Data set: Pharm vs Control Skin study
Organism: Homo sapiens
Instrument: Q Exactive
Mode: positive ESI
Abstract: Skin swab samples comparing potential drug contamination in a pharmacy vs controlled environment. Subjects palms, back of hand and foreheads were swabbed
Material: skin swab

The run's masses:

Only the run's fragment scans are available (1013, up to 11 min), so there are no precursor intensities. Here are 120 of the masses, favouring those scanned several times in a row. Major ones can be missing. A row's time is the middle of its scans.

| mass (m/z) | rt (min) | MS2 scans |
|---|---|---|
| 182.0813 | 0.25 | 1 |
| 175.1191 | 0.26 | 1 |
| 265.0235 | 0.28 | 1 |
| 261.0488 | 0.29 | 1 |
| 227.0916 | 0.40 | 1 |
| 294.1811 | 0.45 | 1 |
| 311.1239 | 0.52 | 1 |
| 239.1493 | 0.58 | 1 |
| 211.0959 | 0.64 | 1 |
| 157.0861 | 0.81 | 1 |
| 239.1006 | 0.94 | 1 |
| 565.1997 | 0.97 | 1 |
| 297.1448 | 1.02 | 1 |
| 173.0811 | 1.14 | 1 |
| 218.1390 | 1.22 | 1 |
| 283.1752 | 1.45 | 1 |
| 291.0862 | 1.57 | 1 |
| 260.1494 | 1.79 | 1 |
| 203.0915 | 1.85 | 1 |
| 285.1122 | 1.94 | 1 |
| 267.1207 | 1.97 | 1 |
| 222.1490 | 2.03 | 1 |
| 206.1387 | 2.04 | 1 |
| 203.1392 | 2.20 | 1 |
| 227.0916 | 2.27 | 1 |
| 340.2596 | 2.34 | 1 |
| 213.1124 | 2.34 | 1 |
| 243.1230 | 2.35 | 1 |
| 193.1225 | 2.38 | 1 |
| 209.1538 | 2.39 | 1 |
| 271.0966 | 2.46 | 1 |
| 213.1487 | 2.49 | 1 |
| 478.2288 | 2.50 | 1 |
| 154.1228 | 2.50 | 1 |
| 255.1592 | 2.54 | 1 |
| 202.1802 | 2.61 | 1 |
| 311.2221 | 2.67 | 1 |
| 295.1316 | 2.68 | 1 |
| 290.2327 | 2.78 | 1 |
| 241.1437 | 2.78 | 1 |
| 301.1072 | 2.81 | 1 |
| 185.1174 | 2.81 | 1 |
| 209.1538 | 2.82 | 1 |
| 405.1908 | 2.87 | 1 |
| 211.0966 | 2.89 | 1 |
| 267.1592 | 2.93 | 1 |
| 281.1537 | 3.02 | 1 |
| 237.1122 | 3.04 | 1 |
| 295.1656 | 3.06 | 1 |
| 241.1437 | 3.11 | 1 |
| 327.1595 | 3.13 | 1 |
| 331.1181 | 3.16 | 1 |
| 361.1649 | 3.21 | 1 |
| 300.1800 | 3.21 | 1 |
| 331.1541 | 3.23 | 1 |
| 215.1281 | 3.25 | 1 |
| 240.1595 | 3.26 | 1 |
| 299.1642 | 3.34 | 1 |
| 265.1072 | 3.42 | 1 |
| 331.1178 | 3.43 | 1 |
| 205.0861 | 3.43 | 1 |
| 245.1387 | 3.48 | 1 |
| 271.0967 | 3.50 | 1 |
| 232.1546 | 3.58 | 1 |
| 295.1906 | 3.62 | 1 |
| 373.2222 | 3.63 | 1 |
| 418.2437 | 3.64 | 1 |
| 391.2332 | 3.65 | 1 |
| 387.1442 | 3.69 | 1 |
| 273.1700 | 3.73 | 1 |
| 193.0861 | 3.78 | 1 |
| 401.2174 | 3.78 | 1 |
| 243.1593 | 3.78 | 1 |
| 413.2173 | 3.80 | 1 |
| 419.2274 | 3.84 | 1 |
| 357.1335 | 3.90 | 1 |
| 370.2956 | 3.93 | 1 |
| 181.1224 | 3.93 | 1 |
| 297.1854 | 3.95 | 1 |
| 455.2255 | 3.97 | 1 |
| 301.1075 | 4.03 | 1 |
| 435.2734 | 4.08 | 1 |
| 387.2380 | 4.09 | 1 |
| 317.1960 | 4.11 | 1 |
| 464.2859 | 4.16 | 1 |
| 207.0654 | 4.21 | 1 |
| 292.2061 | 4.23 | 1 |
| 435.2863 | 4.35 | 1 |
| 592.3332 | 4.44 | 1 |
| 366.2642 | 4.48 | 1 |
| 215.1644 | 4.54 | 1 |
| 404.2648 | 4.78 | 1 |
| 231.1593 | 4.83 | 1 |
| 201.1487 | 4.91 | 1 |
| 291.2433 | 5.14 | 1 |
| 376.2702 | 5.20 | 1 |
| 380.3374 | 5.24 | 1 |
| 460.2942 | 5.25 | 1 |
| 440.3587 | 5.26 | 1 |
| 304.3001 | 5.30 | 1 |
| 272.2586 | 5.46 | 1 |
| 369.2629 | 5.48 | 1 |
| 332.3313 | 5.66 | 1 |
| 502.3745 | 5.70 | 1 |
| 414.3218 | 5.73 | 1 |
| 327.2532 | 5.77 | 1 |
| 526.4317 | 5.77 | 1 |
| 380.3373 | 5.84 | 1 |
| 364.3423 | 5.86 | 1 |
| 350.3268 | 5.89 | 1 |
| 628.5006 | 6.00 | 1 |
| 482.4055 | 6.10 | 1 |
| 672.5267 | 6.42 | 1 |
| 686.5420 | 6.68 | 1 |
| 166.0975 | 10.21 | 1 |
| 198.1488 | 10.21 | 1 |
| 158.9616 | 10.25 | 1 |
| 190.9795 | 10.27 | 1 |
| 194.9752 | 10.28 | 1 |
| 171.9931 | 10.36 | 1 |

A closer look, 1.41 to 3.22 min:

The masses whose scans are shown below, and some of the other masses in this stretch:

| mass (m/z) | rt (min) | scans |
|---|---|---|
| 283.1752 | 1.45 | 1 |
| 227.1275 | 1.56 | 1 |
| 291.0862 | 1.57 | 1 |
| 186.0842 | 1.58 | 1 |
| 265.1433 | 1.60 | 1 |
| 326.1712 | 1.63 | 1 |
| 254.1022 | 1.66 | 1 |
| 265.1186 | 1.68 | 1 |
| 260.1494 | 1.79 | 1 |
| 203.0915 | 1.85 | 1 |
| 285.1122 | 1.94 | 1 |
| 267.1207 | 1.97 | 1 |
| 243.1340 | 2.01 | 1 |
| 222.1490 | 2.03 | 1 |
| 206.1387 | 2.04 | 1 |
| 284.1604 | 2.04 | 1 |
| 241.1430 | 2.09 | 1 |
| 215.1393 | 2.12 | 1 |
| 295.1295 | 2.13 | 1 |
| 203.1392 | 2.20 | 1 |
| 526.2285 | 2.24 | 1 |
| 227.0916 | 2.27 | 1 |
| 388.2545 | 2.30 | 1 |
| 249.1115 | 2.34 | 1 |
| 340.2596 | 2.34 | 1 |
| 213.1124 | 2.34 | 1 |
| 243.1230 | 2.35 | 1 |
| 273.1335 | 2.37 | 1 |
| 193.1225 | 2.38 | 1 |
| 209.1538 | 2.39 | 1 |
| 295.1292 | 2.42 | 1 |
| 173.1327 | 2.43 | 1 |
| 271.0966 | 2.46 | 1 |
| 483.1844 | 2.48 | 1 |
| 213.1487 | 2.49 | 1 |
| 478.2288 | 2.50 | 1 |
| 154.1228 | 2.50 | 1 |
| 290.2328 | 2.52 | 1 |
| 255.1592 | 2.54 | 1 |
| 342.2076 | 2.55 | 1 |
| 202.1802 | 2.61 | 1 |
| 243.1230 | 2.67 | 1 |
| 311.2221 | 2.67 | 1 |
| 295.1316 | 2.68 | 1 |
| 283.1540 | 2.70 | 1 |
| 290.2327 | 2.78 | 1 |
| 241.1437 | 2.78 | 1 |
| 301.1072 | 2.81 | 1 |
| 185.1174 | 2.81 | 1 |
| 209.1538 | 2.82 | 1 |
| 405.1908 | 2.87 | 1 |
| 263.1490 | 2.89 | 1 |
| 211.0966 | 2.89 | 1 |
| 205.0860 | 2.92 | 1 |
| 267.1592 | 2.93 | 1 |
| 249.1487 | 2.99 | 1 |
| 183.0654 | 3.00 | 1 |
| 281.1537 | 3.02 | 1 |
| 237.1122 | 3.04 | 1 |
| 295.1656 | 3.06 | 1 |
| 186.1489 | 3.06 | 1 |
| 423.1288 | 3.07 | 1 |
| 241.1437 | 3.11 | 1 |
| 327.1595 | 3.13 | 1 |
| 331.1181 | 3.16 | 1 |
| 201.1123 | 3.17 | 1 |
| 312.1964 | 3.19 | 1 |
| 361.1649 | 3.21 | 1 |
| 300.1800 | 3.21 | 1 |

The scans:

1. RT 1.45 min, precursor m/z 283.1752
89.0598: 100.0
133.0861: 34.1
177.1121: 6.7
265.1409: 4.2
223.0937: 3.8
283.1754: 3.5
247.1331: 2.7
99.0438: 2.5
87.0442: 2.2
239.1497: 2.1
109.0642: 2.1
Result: Hexaethylene glycol, C12H26O7, [M+H]+, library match (level 2). SMILES C(CO)OCCOCCOCCOCCOCCO. Compound class: Organic oxygen compounds / Organooxygen compounds.
Annotated peaks: 87.0442 C4H7O2+ | 89.0598 C4H9O2+ (piece *CCOCCO) | 133.0861 C6H13O3+ (piece *CCOCCOCCO) | 177.1121 C8H17O4+ (piece *CCOCCOCCOCCO) | 239.1497 C10H23O6+ (loss of C2H4O) | 283.1754 precursor

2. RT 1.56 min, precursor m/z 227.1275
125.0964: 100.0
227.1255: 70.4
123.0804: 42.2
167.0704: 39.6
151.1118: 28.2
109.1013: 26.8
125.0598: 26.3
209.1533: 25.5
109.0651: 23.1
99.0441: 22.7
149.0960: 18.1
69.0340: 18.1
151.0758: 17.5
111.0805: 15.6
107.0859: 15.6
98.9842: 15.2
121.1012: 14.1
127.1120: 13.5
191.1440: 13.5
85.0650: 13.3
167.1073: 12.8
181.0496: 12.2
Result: Neutral losses: C2H4O2 to 167.1073. By mass alone: 167.1073 C10H15O2+, 167.0704 C9H11O3+, 151.1118 C10H15O+, 151.0758 C9H11O2+, 149.0960 C10H13O+, 127.1120 C8H15O+, 125.0964 C8H13O+, 125.0598 C7H9O2+, 123.0804 C8H11O+, 121.1012 C9H13+, 111.0805 C7H11O+, 109.1013 C8H13+, 109.0651 C7H9O+, 107.0859 C8H11+, 99.0441 C5H7O2+, 85.0650 C5H9O+, 69.0340 C4H5O+. Tentative formulas, best first: C12H19O4+ 0.34. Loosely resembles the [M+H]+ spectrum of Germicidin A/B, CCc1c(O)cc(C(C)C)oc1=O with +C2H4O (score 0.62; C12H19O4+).

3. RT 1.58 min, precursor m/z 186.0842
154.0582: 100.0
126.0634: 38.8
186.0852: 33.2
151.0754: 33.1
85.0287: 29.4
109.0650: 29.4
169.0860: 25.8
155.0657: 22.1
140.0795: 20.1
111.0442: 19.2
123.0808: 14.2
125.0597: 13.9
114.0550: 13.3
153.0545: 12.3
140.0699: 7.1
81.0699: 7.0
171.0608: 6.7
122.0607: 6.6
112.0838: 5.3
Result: The ion is C9H13O4+. The selected precursor is its M+1 isotope peak.

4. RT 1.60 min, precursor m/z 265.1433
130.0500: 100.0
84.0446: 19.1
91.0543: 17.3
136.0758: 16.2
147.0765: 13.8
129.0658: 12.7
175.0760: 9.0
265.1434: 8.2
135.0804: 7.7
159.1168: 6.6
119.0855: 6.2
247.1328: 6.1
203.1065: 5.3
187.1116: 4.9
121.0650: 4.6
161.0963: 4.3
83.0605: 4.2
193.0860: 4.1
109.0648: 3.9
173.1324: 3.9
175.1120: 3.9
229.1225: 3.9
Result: C15H21O4+; most likely C15H20O4 as [M+H]+. No structure assigned. Some main peaks are unassigned, so the spectrum may be mixed.

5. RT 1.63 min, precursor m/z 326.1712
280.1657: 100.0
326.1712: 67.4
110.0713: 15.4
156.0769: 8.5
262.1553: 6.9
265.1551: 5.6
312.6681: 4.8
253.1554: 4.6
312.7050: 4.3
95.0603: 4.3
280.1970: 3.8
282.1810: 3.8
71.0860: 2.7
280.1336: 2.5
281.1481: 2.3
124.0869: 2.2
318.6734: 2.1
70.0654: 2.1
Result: C15H24N3O5+; most likely C15H23N3O5 as [M+H]+. No structure assigned. Estimated probability 0.79.
Annotated peaks: 95.0603 C5H7N2+ | 110.0713 C5H8N3+ | 156.0769 C6H10N3O2+ | 253.1554 C13H21N2O3+ (loss of C2H3NO2) | 262.1553 C14H20N3O2+ (loss of CH2O2 + H2O) | 265.1551 C14H21N2O3+ (loss of CH3NO2) | 280.1657 C14H22N3O3+ (loss of CH2O2) | 326.1712 precursor
Ranked candidates for C15H23N3O5 [M+H]+: 0.20 O=C(O)CCCCCCCC(=O)NC(Cc1cnc[nH]1)C(=O)O (in silico) | 0.80 other

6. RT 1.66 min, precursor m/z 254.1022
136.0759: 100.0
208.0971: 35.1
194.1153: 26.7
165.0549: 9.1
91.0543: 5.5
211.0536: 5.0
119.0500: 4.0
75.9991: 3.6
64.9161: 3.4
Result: [M+H]+ of C12H15NO5, probably N-Lactoyl-tyrosine (N-Lac-Tyr), CC(O)C(=O)NC(Cc1ccc(O)cc1)C(=O)O. Estimated probability 0.87. Likely class: Carboxylic acids and derivatives.
Annotated peaks: 91.0543 C7H7+ benzyl/tropylium | 119.0500 C8H7O+ | 136.0759 C8H10NO+ tyrosine immonium | 165.0549 C9H9O3+ (piece *C(Cc1ccc(O)cc1)C(=O)O) | 208.0971 C11H14NO3+ (loss of CH2O2)
Ranked candidates for C12H15NO5 [M+H]+: 0.87 N-Lactoyl-tyrosine (N-Lac-Tyr), CC(O)C(=O)NC(Cc1ccc(O)cc1)C(=O)O | 0.13 other

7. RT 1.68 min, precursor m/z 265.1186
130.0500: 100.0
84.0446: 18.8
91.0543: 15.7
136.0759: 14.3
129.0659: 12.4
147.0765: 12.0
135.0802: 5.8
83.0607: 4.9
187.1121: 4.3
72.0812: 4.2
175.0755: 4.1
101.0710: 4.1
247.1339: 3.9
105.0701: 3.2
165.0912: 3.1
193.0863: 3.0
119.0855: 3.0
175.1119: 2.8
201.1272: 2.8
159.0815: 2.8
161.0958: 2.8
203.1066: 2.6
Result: Tentative: Phenylacetylglutamine (C13H16N2O4, [M+H]+), N=C(O)CCC(N=C(O)Cc1ccccc1)C(=O)O, or a close isomer.
Annotated peaks: 83.0607 C4H7N2+ | 84.0446 C4H6NO+ | 91.0543 C7H7+ | 101.0710 C4H9N2O+ | 129.0659 C5H9N2O2+ | 130.0500 C5H8NO3+ | 136.0759 C8H10NO+ | 147.0765 C5H11N2O3+

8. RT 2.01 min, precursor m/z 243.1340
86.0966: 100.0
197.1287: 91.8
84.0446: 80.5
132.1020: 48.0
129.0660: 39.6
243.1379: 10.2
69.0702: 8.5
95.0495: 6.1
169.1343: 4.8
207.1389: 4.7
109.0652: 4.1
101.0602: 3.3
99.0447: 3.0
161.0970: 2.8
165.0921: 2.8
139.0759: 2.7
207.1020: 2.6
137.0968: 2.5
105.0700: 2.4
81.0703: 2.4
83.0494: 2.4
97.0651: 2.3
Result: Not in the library, but it fragments like Pyroglutamylvaline (CC(C)C(NC(=O)C1CCC(=O)N1)C(=O)O) offset by +14.0157 = +CH2. So [M+H]+ of C11H18N2O4. The scaffold is a hypothesis.
Annotated peaks: 69.0702 C5H9+ | 84.0446 C4H6NO+ | 86.0966 C5H12N+ | 129.0660 C5H9N2O2+ | 132.1020 C6H14NO2+ | 169.1343 C9H17N2O+ (loss of C2H2O3) | 197.1287 C10H17N2O2+ (loss of CH2O2)

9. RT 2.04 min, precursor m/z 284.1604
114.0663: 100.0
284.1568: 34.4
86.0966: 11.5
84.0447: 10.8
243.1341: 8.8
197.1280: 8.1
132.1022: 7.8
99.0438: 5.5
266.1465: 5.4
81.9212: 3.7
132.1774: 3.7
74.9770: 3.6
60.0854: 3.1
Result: The ion is C13H22N3O4+. Another ion of the same compound would help confirm this. Estimated probability 0.91.
Annotated peaks: 84.0447 C4H6NO+ | 86.0966 C5H12N+ | 99.0438 C5H7O2+ | 114.0663 C4H8N3O+ | 132.1022 C6H14NO2+ | 197.1280 C10H17N2O2+ (loss of C3H5NO2) | 243.1341 C11H19N2O4+ (loss of C2H3N)

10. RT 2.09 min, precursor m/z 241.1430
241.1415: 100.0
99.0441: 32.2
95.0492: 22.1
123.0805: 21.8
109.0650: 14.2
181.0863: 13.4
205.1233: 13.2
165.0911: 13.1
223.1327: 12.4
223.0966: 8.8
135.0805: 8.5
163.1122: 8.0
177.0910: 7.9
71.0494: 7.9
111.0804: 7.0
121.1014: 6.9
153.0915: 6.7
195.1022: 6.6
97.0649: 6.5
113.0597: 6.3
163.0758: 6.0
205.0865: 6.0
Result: Neutral losses: H2O to 223.1327, C2H6O to 195.1022. Tentative formulas, best first: C13H21O4+ 0.82. Under C13H21O4+: assigned product ions: 223.1327 C13H19O3+, 205.1233 C13H17O2+, 195.1022 C11H15O3+, 181.0863 C10H13O3+, 177.0910 C11H13O2+, 165.0911 C10H13O2+, 163.1122 C11H15O+, 163.0758 C10H11O2+, 153.0915 C9H13O2+, 135.0805 C9H11O+, 123.0805 C8H11O+, 121.1014 C9H13+, 113.0597 C6H9O2+, 111.0804 C7H11O+, 109.0650 C7H9O+, 99.0441 C5H7O2+, 97.0649 C6H9O+, 95.0492 C6H7O+, 71.0494 C4H7O+.

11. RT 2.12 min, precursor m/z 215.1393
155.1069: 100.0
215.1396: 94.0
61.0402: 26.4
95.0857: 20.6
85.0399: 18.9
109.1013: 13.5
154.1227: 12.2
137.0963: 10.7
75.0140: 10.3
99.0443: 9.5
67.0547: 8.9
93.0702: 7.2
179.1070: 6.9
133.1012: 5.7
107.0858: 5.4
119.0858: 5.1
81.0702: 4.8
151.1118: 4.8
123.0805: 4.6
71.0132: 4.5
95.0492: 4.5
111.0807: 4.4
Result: C10H19N2O3+; most likely C10H18N2O3 as [M+H]+. No structure assigned. Estimated probability 0.94.
Annotated peaks: 67.0547 C5H7+ | 71.0132 C3H3O2+ | 81.0702 C6H9+ | 85.0399 C3H5N2O+ | 93.0702 C7H9+ | 95.0492 C6H7O+ | 95.0857 C7H11+ | 99.0443 C5H7O2+ | 107.0858 C8H11+ | 109.1013 C8H13+ | 111.0807 C7H11O+ | 119.0858 C9H11+ | 123.0805 C8H11O+ (loss of C2H8N2O2) | 137.0963 C9H13O+ (loss of CH6N2O2) | 154.1227 C9H16NO+ (loss of CH3NO2) | 155.1069 C9H15O2+ (loss of CH4N2O) | 215.1396 precursor
Ranked candidates for C10H18N2O3 [M+H]+: 0.33 Dethiobiotin, CC1NC(=O)NC1CCCCCC(=O)O | 0.67 other

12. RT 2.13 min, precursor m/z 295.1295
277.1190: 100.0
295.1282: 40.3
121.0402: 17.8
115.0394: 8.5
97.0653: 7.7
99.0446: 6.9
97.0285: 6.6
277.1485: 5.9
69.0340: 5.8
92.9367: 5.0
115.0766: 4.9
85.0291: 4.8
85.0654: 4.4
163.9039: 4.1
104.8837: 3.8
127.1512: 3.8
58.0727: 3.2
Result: Tentative composition C14H19N2O5+. A better scan would help confirm this. Estimated probability 0.68.
Annotated peaks: 69.0340 C4H5O+ | 85.0291 C4H5O2+ | 85.0654 C5H9O+ | 97.0285 C5H5O2+ | 97.0653 C6H9O+ | 99.0446 C5H7O2+ | 115.0394 C5H7O3+ | 121.0402 C6H5N2O+ | 277.1190 C14H17N2O4+ (loss of H2O) | 295.1282 precursor

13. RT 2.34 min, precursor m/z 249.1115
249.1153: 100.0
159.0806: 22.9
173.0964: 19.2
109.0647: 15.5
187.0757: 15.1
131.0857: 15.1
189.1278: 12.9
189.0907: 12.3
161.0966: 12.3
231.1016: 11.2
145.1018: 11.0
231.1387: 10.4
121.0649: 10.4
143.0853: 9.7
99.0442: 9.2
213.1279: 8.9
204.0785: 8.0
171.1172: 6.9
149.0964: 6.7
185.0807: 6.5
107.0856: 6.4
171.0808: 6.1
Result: Neutral losses: H2O to 231.1016, C2H4O2 to 189.0907. By mass alone: 171.1172 C13H15+, 149.0964 C10H13O+, 145.1018 C11H13+, 143.0853 C11H11+, 131.0857 C10H11+, 121.0649 C8H9O+, 109.0647 C7H9O+, 107.0856 C8H11+, 99.0442 C5H7O2+. Tentative formulas, best first: C9H18ClN4O2+ 0.10.

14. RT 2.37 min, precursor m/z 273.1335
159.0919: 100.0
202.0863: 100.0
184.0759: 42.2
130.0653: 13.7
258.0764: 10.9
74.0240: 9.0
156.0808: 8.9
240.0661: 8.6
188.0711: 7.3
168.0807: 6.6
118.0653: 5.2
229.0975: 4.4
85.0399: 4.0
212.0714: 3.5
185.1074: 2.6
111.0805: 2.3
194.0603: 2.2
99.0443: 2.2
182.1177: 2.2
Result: By mass alone: 159.0919 C10H11N2+, 156.0808 C11H10N+, 130.0653 C9H8N+, 118.0653 C8H8N+, 74.0240 C2H4NO2+.

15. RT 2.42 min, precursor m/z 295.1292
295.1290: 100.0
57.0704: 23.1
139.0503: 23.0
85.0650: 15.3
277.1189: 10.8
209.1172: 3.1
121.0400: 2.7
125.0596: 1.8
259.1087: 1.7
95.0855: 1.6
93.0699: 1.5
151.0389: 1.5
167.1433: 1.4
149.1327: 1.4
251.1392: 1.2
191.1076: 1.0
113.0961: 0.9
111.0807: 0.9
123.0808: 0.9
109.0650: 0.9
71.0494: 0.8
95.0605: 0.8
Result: C14H19N2O5+; most likely C14H18N2O5 as [M+H]+. No structure assigned. Estimated probability 0.76.
Annotated peaks: 57.0704 C4H9+ | 85.0650 C5H9O+ | 93.0699 C7H9+ | 95.0855 C7H11+ | 111.0807 C7H11O+ | 113.0961 C7H13O+ | 121.0400 C6H5N2O+ | 125.0596 C7H9O2+ | 139.0503 C6H7N2O2+ | 149.1327 C11H17+ | 151.0389 C8H7O3+ | 167.1433 C11H19O+ | 191.1076 C12H15O2+ | 209.1172 C12H17O3+ (loss of C2H2N2O2) | 251.1392 C13H19N2O3+ (loss of CO2) | 259.1087 C14H15N2O3+ (loss of 2 H2O) | 277.1189 C14H17N2O4+ (loss of H2O) | 295.1290 precursor

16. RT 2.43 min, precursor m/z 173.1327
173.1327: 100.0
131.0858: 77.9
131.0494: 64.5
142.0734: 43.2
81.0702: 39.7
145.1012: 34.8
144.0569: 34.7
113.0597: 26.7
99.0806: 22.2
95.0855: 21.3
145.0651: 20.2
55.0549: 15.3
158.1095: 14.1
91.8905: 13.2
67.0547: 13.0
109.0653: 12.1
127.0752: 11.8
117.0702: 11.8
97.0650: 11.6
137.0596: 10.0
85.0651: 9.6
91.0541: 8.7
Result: The ion is C13H17+. A better scan would help confirm this.

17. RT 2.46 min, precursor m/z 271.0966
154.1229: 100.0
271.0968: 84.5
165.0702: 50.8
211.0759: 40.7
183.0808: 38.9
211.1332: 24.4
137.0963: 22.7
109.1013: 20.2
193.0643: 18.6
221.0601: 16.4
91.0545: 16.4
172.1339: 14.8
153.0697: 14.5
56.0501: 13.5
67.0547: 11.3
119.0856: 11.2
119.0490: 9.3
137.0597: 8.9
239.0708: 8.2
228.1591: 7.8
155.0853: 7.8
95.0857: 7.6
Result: The ion is C16H15O4+. Estimated probability 0.96.
Annotated peaks: 67.0547 C5H7+ | 91.0545 C7H7+ | 119.0490 C8H7O+ | 119.0856 C9H11+ | 137.0597 C8H9O2+ | 153.0697 C12H9+ | 155.0853 C12H11+ | 165.0702 C13H9+ | 183.0808 C13H11O+ (loss of C3H4O3) | 193.0643 C14H9O+ (loss of C2H6O3) | 211.0759 C14H11O2+ (loss of C2H4O2) | 221.0601 C15H9O2+ | 239.0708 C15H11O3+ (loss of CH4O) | 271.0968 precursor

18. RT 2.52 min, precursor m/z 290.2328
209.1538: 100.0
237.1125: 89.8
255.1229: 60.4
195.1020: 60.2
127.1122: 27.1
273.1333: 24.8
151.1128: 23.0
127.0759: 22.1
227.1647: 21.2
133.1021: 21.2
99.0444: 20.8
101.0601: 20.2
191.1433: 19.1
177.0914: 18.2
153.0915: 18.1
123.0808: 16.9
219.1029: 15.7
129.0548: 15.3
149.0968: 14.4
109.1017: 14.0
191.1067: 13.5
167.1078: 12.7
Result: Tentative composition C15H32NO4+. Estimated probability 0.61.
Annotated peaks: 99.0444 C5H7O2+ | 101.0601 C5H9O2+ | 109.1017 C8H13+ | 123.0808 C8H11O+ | 127.0759 C7H11O2+ | 127.1122 C8H15O+ | 129.0548 C6H9O3+ | 133.1021 C10H13+ | 149.0968 C10H13O+ | 151.1128 C10H15O+ | 153.0915 C9H13O2+ | 191.1433 C13H19O+ | 209.1538 C13H21O2+ | 227.1647 C13H23O3+

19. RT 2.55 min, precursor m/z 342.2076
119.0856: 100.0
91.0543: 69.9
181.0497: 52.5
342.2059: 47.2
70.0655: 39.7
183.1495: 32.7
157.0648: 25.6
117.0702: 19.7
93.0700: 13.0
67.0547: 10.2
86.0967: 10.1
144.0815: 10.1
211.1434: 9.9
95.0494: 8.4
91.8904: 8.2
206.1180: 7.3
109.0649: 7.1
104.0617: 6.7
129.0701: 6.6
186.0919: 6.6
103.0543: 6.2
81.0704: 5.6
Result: By mass alone: 129.0701 C10H9+, 119.0856 C9H11+, 117.0702 C9H9+, 109.0649 C7H9O+, 103.0543 C8H7+, 95.0494 C6H7O+, 93.0700 C7H9+, 91.0543 C7H7+, 86.0967 C5H12N+, 81.0704 C6H9+, 70.0655 C4H8N+, 67.0547 C5H7+.

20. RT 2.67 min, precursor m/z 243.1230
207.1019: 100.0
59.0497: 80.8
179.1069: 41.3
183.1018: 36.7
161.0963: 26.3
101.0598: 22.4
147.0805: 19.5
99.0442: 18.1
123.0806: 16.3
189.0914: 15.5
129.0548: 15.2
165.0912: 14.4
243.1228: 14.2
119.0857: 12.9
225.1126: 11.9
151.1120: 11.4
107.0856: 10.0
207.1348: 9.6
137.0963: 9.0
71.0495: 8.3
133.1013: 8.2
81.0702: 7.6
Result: C12H19O5+; most likely C12H18O5 as [M+H]+. No structure assigned. Estimated probability 0.85.
Annotated peaks: 59.0497 C3H7O+ | 71.0495 C4H7O+ | 81.0702 C6H9+ | 99.0442 C5H7O2+ | 101.0598 C5H9O2+ | 107.0856 C8H11+ | 119.0857 C9H11+ | 123.0806 C8H11O+ | 129.0548 C6H9O3+ | 133.1013 C10H13+ | 137.0963 C9H13O+ | 147.0805 C10H11O+ | 151.1120 C10H15O+ (loss of C2H4O4) | 161.0963 C11H13O+ | 165.0912 C10H13O2+ (loss of C2H6O3) | 179.1069 C11H15O2+ (loss of CH2O2 + H2O) | 183.1018 C10H15O3+ (loss of C2H4O2) | 189.0914 C12H13O2+ (loss of 3 H2O) | 207.1019 C12H15O3+ (loss of 2 H2O) | 225.1126 C12H17O4+ (loss of H2O) | 243.1228 precursor

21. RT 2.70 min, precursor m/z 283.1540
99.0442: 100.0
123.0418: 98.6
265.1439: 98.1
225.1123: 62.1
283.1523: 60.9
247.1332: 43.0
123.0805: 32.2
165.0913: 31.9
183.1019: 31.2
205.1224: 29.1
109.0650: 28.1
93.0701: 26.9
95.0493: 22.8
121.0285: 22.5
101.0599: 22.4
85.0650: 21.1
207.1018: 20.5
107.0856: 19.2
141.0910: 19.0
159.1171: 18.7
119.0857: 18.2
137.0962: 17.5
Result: Neutral losses: H2O to 265.1439, 2 H2O to 247.1332, C6H10O4 to 137.0962. By mass alone: 165.0913 C10H13O2+, 159.1171 C12H15+, 141.0910 C8H13O2+, 137.0962 C9H13O+, 123.0805 C8H11O+, 119.0857 C9H11+, 109.0650 C7H9O+, 107.0856 C8H11+, 101.0599 C5H9O2+, 99.0442 C5H7O2+, 95.0493 C6H7O+, 93.0701 C7H9+, 85.0650 C5H9O+.

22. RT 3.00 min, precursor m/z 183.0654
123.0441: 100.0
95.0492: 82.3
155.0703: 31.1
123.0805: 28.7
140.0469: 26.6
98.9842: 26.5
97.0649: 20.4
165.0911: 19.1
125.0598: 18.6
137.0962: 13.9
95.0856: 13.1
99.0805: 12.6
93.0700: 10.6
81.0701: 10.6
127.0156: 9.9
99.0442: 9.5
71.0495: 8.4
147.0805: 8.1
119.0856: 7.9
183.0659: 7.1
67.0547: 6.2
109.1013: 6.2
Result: Tentatively Syringaldehyde, COc1cc(C=O)cc(OC)c1O or a related isomer (C9H10O4, [M+H]+). Estimated probability 0.52.
Annotated peaks: 67.0547 C5H7+ | 71.0495 C4H7O+ | 81.0701 C6H9+ | 93.0700 C7H9+ (loss of C2H2O4) | 95.0492 C6H7O+ (loss of C3H4O3) | 95.0856 C7H11+ (loss of C2O4) | 97.0649 C6H9O+ (loss of C3H2O3) | 99.0442 C5H7O2+ (loss of C4H4O2) | 99.0805 C6H11O+ (loss of C3O3) | 123.0441 C7H7O2+ (loss of C2H4O2) | 125.0598 C7H9O2+ (loss of C2H2O2) | 140.0469 C7H8O3+• | 155.0703 C8H11O3+ (loss of CO) | 183.0659 precursor
Ranked candidates for C9H10O4 [M+H]+: 0.18 Syringaldehyde, COc1cc(C=O)cc(OC)c1O | 0.82 other

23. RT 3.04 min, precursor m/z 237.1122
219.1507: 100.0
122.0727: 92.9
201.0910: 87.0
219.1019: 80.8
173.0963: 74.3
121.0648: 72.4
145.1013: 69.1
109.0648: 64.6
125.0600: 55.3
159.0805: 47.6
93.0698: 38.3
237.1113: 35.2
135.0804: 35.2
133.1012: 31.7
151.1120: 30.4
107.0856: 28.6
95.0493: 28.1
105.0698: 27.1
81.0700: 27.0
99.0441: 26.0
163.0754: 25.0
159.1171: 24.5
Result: The ion is C13H17O4+. Estimated probability 1.00.
Annotated peaks: 81.0700 C6H9+ | 93.0698 C7H9+ | 95.0493 C6H7O+ | 99.0441 C5H7O2+ | 105.0698 C8H9+ | 107.0856 C8H11+ | 109.0648 C7H9O+ | 121.0648 C8H9O+ | 122.0727 C8H10O+• | 125.0600 C7H9O2+ | 133.1012 C10H13+ | 135.0804 C9H11O+ | 145.1013 C11H13+ (loss of C2H4O4) | 151.1120 C10H15O+ (loss of C3H2O3) | 159.0805 C11H11O+ (loss of C2H6O3) | 159.1171 C12H15+ (loss of CH2O4) | 163.0754 C10H11O2+ (loss of C3H6O2) | 173.0963 C12H13O+ (loss of CH2O2 + H2O) | 201.0910 C13H13O2+ (loss of 2 H2O) | 219.1019 C13H15O3+ (loss of H2O) | 237.1113 precursor

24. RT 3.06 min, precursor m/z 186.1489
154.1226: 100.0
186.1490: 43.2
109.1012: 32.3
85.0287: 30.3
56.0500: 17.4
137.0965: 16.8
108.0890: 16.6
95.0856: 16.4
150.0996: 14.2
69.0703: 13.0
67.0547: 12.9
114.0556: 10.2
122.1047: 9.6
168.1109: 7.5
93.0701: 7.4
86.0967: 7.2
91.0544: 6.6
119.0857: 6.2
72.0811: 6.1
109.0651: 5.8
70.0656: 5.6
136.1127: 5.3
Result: C10H20NO2+; most likely C10H19NO2 as [M+H]+. No structure assigned. Estimated probability 0.87.
Annotated peaks: 56.0500 C3H6N+ | 67.0547 C5H7+ | 69.0703 C5H9+ | 70.0656 C4H8N+ | 72.0811 C4H10N+ | 85.0287 C4H5O2+ | 86.0967 C5H12N+ | 91.0544 C7H7+ | 93.0701 C7H9+ | 95.0856 C7H11+ (loss of C3H9NO2) | 109.0651 C7H9O+ | 109.1012 C8H13+ (loss of C2H7NO2) | 114.0556 C5H8NO2+ (loss of C5H12) | 119.0857 C9H11+ | 136.1127 C9H14N+ | 137.0965 C9H13O+ | 154.1226 C9H16NO+ (loss of CH4O) | 186.1490 precursor
Ranked candidates for C10H19NO2 [M+H]+: 0.50 methyl 2-[1-(aminomethyl)cyclohexyl]acetate, COC(=O)CC1(CN)CCCCC1 | 0.50 other

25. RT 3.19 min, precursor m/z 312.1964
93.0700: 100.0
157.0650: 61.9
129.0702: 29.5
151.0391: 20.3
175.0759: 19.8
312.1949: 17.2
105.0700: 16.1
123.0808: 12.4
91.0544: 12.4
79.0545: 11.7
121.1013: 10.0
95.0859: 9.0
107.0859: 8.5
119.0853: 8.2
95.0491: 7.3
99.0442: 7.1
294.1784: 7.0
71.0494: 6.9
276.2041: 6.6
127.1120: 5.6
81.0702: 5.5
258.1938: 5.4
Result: Tentative composition C20H26NO2+. Estimated probability 0.66.
Annotated peaks: 71.0494 C4H7O+ | 79.0545 C6H7+ | 81.0702 C6H9+ | 91.0544 C7H7+ | 93.0700 C7H9+ | 95.0491 C6H7O+ | 95.0859 C7H11+ | 99.0442 C5H7O2+ | 105.0700 C8H9+ | 107.0859 C8H11+ | 119.0853 C9H11+ | 121.1013 C9H13+ | 123.0808 C8H11O+ | 127.1120 C8H15O+ | 129.0702 C10H9+ | 157.0650 C11H9O+ | 175.0759 C11H11O2+ | 312.1949 precursor

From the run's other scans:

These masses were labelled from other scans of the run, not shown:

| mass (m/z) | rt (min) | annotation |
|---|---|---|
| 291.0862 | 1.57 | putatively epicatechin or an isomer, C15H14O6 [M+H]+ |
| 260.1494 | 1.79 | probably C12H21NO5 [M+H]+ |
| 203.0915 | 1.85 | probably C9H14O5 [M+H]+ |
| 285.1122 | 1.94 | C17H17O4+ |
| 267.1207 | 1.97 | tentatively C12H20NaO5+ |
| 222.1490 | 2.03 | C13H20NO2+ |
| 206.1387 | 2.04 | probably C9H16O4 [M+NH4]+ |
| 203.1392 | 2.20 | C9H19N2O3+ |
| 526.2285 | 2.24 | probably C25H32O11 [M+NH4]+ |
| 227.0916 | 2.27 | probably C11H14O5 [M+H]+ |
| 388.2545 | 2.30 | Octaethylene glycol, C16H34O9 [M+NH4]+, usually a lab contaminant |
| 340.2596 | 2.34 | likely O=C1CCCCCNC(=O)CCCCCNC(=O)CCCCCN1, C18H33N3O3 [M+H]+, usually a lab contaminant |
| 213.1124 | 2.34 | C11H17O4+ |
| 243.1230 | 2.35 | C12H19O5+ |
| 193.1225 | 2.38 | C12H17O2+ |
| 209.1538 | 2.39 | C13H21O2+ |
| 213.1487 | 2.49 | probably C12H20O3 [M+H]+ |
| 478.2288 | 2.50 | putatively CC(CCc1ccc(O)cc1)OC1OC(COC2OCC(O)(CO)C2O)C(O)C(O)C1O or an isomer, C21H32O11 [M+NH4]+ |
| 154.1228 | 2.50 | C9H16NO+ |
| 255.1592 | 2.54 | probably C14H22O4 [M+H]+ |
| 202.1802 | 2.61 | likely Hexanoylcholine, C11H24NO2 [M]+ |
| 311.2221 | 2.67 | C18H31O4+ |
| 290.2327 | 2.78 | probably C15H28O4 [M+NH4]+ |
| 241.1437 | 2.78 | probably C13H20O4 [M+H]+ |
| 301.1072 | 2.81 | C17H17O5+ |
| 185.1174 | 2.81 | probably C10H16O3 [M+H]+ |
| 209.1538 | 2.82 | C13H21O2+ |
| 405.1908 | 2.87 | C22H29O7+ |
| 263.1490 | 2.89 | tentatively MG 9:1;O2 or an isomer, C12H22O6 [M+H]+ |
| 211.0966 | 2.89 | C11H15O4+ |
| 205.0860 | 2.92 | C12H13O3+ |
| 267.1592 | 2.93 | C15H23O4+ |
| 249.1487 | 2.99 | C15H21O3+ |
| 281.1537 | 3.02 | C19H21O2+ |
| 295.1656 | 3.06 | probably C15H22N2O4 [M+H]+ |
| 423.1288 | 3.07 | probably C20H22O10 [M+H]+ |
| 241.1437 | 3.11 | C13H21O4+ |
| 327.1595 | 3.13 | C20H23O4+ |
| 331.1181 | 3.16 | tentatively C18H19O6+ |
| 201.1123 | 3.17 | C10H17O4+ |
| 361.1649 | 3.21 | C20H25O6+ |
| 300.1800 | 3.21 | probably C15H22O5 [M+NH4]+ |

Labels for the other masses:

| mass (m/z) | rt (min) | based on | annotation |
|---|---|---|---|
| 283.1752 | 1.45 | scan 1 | putatively Hexaethylene glycol, C12H26O7 [M+H]+, usually a lab contaminant |
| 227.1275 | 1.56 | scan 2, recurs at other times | no label (perhaps background, or a peak's tail) |
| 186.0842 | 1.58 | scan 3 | perhaps an isotope peak of C9H13O4+ |
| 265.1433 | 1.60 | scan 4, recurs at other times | probably C15H20O4 [M+H]+ (the spectrum may be mixed) (perhaps background, or a peak's tail) |
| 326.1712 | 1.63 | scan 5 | probably C15H23N3O5 [M+H]+ |
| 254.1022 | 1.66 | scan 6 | likely N-Lactoyl-tyrosine (N-Lac-Tyr), C12H15NO5 [M+H]+ |
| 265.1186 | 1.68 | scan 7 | tentatively Phenylacetylglutamine or an isomer, C13H16N2O4 [M+H]+ |
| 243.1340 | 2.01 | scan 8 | probably C11H18N2O4 [M+H]+ |
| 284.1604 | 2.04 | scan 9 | probably C13H22N3O4+ |
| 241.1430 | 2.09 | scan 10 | no label |
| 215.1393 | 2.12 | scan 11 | probably C10H18N2O3 [M+H]+ |
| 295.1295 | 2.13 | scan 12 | tentatively C14H19N2O5+ |
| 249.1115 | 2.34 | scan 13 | no label |
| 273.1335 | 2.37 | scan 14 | no label |
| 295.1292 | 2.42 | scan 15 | probably C14H18N2O5 [M+H]+ |
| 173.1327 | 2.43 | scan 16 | probably C13H17+ |
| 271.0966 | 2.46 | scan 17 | C16H15O4+ |
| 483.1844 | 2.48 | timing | probably [M+Na]+ of the molecule that gives 478.2288 (C21H32O11) |
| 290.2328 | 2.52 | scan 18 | tentatively C15H32NO4+ |
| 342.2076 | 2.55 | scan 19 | no label |
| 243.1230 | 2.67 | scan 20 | probably C12H18O5 [M+H]+ |
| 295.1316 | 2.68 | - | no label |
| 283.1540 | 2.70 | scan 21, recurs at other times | no label (perhaps background, or a peak's tail) |
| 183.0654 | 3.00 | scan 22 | tentatively Syringaldehyde or an isomer, C9H10O4 [M+H]+ |
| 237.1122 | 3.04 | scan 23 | C13H17O4+ |
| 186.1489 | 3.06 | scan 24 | probably C10H19NO2 [M+H]+ |
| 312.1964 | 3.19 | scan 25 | tentatively C20H26NO2+ |

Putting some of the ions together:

- At 2.50 min, 2 masses probably come from one molecule, putatively CC(CCc1ccc(O)cc1)OC1OC(COC2OCC(O)(CO)C2O)C(O)C(O)C1O or an isomer (C21H32O11): 478.2288 [M+NH4]+ and 483.1844 [M+Na]+.